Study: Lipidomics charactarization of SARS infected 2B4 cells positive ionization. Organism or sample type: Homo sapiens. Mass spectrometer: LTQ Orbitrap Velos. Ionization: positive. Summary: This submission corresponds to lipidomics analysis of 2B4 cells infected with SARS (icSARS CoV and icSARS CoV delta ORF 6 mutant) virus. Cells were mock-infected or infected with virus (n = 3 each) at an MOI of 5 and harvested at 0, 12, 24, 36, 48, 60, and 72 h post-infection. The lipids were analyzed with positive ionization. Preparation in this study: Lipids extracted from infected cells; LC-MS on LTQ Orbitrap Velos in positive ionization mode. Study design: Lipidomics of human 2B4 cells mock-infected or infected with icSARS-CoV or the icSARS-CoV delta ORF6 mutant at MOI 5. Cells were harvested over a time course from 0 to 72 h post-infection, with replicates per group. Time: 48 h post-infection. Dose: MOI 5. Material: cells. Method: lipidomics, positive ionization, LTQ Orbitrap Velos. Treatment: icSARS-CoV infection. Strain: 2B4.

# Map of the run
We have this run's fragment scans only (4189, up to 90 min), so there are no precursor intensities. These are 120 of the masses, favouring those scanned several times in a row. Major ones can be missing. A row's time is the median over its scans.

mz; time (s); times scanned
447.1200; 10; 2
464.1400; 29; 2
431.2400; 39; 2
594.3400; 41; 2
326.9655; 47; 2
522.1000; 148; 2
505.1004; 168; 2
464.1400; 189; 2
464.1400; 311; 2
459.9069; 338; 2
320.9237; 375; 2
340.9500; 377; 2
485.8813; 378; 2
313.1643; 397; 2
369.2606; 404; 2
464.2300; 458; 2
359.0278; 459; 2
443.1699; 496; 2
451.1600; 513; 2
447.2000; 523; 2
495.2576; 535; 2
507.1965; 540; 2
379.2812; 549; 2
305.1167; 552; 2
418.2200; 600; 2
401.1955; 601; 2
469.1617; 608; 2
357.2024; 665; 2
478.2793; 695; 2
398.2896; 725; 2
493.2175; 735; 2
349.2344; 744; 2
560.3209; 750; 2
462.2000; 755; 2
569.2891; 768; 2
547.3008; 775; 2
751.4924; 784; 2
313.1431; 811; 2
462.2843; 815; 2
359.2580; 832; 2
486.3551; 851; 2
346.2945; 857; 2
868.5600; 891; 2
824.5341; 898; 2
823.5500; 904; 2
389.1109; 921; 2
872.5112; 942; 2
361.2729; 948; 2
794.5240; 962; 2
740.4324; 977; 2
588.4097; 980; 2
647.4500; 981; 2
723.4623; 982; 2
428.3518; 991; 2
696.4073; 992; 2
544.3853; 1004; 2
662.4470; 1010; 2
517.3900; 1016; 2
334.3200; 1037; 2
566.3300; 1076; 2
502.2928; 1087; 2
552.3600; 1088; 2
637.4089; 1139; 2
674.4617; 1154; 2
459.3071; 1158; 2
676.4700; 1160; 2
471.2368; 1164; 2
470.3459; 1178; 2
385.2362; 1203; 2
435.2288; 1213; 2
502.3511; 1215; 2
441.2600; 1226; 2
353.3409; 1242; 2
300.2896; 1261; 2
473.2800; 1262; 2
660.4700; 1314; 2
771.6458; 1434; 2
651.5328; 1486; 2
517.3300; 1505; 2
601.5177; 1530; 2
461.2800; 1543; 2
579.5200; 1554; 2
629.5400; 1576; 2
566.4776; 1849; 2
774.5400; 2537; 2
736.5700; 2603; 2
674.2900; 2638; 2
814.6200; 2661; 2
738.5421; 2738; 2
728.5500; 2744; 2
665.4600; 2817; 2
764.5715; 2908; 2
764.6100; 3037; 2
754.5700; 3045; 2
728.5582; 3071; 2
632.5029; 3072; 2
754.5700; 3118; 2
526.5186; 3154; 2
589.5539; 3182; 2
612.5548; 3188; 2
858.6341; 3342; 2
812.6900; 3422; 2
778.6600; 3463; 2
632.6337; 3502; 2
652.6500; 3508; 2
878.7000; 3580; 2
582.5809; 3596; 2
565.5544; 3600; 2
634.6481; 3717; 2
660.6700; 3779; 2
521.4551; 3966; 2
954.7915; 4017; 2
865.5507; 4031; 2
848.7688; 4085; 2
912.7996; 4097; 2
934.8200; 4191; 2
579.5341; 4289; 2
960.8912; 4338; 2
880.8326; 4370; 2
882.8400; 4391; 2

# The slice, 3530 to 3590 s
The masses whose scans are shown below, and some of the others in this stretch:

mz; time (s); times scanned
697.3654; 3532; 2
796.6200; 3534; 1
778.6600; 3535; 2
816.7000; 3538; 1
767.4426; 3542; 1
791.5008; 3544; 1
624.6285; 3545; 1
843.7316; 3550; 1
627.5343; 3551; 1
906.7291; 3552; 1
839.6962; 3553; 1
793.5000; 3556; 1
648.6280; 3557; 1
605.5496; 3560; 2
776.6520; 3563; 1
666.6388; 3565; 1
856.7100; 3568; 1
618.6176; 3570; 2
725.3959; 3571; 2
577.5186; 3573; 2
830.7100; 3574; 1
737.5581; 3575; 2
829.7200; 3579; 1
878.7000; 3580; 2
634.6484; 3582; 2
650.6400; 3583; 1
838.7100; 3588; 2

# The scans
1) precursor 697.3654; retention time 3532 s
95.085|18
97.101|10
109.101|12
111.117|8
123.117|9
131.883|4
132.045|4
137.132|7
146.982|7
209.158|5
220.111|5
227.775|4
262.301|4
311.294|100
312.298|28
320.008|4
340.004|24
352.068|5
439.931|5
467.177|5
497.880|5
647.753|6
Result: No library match. No formula scored well. Small ions: 137.132 C10H17+, 123.117 C9H15+, 111.117 C8H15+, 109.101 C8H13+, 97.101 C7H13+, 95.085 C7H11+.

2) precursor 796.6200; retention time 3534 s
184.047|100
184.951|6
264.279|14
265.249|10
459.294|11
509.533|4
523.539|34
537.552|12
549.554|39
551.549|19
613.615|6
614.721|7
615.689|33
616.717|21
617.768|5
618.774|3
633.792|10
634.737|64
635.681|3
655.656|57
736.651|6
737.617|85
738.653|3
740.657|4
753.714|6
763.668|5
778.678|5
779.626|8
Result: Best ion formula, uncertain: C46H87NO7P+.

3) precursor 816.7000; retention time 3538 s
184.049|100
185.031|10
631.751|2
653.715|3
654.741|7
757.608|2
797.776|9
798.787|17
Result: Best ion formula, uncertain: C47H96N2O6P+. What was isolated is the M+1 isotope of that ion.

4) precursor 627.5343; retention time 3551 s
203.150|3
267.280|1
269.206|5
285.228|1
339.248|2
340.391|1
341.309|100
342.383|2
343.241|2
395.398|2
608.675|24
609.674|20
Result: Best ion formula, uncertain: C41H71O4+. A better scan would help confirm this. Some main peaks are unassigned, so the spectrum may be mixed.

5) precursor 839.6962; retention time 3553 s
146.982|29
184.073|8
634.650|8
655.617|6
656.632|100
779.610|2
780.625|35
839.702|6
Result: C47H97N2NaO6P+; most likely C47H97N2O6P as [M+Na]+. No structure assigned.
Peaks:
146.982 C2H5NaO4P+
634.650 C42H84NO2+
780.625 C44H88NNaO6P+ (loss of C3H9N)
839.702 C47H97N2NaO6P+ precursor

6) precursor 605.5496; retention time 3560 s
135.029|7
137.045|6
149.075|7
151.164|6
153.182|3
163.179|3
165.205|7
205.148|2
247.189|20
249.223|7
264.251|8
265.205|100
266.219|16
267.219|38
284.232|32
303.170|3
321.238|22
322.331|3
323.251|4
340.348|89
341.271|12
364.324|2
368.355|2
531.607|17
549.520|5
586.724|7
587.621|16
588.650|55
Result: Best ion formula, uncertain: C39H73O4+. Some main peaks are unassigned, so the spectrum may be mixed.

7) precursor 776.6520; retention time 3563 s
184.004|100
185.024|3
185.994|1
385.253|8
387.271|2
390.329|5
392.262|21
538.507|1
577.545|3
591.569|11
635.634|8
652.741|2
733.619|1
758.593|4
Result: Best ion formula, uncertain: C44H91NO7P+. A better scan would help confirm this.

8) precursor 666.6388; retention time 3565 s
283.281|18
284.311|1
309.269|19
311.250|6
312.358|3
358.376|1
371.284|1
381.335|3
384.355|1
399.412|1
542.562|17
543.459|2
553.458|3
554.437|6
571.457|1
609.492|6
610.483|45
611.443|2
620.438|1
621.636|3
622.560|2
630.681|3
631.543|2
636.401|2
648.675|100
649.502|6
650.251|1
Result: Best ion formula, uncertain: C42H84NO4+. Some main peaks are unassigned, so the spectrum may be mixed.

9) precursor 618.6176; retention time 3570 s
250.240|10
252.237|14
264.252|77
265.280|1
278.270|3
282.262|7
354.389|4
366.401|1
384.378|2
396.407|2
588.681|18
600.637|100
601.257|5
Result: Composition C41H80NO2+; not identified further. A better scan would help confirm this. Some main peaks are unassigned, so the spectrum may be mixed.

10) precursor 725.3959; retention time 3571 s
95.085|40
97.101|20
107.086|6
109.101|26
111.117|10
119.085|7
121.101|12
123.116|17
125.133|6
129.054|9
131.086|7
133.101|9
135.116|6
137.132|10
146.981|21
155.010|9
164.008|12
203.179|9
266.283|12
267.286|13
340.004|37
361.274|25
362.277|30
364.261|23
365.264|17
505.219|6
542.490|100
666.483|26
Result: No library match. No formula scored well. Small ions: 133.101 C10H13+, 131.086 C10H11+, 125.133 C9H17+, 123.116 C9H15+, 121.101 C9H13+, 119.085 C9H11+, 111.117 C8H15+, 109.101 C8H13+, 107.086 C8H11+, 97.101 C7H13+, 95.085 C7H11+.

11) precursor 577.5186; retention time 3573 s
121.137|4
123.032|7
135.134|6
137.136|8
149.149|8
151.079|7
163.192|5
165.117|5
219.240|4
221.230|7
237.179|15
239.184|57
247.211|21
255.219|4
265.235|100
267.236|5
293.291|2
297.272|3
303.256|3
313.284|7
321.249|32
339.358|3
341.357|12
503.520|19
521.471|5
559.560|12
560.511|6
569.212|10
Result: Composition C37H69O4+; not identified further. A better scan would help confirm this. Some main peaks are unassigned, so the spectrum may be mixed.

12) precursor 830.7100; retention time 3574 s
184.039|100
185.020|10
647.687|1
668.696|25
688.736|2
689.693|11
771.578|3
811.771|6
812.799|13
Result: Tentatively the lipid SM 42:2;O2 (C47H93N2O6P, [M+NH4]+).
Peaks:
184.039 C11H6NO2+
689.693 C45H89N2O2+

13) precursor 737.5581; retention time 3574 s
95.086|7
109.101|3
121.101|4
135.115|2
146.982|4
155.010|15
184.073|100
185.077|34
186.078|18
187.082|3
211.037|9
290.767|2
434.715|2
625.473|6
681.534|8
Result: Likely the lipid SM 37:5;O2 (C42H77N2O6P, [M+H]+).
Peaks:
95.086 C7H11+
121.101 C9H13+
155.010 C3H8O5P+
184.073 C5H15NO4P+
211.037 C6H12O6P+
681.534 C39H74N2O5P+ (loss of C3H4O)

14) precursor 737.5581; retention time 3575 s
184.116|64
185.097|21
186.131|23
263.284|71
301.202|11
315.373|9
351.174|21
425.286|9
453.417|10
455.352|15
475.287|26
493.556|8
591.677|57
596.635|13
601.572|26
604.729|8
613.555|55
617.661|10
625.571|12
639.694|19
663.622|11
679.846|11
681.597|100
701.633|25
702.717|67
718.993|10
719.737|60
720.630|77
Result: Best ion formula, uncertain: C42H78N2O6P+. A better scan would help confirm this. Some main peaks are unassigned, so the spectrum may be mixed.

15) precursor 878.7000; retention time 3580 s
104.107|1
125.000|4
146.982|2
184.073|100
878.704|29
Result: C52H97NO7P+; most likely C52H96NO7P as [M+H]+. No structure assigned.
Peaks:
125.000 C2H6O4P+
184.073 C5H15NO4P+
878.704 C52H97NO7P+ precursor

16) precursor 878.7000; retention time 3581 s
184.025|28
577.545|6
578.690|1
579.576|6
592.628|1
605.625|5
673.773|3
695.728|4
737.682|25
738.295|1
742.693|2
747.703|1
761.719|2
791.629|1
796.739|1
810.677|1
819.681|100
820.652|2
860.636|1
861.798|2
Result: Best ion formula, uncertain: C52H97NO7P+. A better scan would help confirm this.

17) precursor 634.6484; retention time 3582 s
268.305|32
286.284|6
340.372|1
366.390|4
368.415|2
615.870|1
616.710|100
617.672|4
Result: Best ion formula, uncertain: C42H84NO2+. A better scan would help confirm this. Some main peaks are unassigned, so the spectrum may be mixed.

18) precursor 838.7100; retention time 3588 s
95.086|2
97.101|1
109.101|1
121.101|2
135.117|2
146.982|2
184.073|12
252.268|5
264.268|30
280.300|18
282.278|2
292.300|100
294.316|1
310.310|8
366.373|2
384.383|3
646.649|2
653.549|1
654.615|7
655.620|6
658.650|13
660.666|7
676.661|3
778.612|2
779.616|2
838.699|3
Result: Fragments are those of a hexosylceramide. Mass fits HexCer 44:2;O2, C50H95NO8, as [M+H]+.
Peaks:
252.268 C17H34N+
264.268 C18H34N+
280.300 C19H38N+
292.300 C20H38N+
310.310 C20H40NO+
655.620 C41H83O5+
658.650 C44H84NO2+
660.666 C44H86NO2+

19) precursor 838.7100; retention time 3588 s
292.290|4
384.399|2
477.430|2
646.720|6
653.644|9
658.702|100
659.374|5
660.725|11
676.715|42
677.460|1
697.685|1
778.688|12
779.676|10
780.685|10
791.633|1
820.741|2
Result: C50H96NO8+; most likely C50H95NO8 as [M+H]+. No structure assigned. Class: Sphingolipids. A better scan would help confirm this.
Peaks:
646.720 C45H92N+
653.644 C42H85O4+
778.688 C48H92NO6+ (loss of C2H4O2)
779.676 C48H91O7+ (loss of C2H5NO)

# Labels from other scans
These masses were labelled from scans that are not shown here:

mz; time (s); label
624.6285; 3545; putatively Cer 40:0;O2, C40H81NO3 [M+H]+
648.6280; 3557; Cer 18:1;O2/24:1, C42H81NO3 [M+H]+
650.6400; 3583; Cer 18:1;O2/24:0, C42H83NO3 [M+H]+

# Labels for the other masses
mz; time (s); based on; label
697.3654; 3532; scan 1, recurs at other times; unassigned (perhaps background, or a peak's tail)
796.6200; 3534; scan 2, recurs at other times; tentatively C46H87NO7P+ (perhaps background, or a peak's tail)
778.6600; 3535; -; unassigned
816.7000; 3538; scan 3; perhaps an isotope peak of C47H96N2O6P+
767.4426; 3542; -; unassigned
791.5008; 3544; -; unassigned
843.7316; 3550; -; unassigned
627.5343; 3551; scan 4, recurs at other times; tentatively C41H71O4+ (the spectrum may be mixed) (perhaps background, or a peak's tail)
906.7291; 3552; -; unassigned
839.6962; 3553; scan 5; probably C47H97N2O6P [M+Na]+
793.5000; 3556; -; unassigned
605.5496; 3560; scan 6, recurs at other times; tentatively C39H73O4+ (the spectrum may be mixed) (perhaps background, or a peak's tail)
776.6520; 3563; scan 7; tentatively C44H91NO7P+
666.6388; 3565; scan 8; tentatively C42H84NO4+ (the spectrum may be mixed)
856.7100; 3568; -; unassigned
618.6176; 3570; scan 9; probably C41H80NO2+ (the spectrum may be mixed)
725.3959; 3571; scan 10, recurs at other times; unassigned (perhaps background, or a peak's tail)
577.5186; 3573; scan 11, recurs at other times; probably C37H69O4+ (the spectrum may be mixed) (perhaps background, or a peak's tail)
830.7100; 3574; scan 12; tentatively SM 42:2;O2, C47H93N2O6P [M+NH4]+
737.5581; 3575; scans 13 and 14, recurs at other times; likely SM 37:5;O2, C42H77N2O6P [M+H]+ (perhaps background, or a peak's tail)
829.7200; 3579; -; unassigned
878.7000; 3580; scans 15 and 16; probably C52H96NO7P [M+H]+
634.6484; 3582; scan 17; tentatively C42H84NO2+ (the spectrum may be mixed)
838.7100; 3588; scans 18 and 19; HexCer 44:2;O2, C50H95NO8 [M+H]+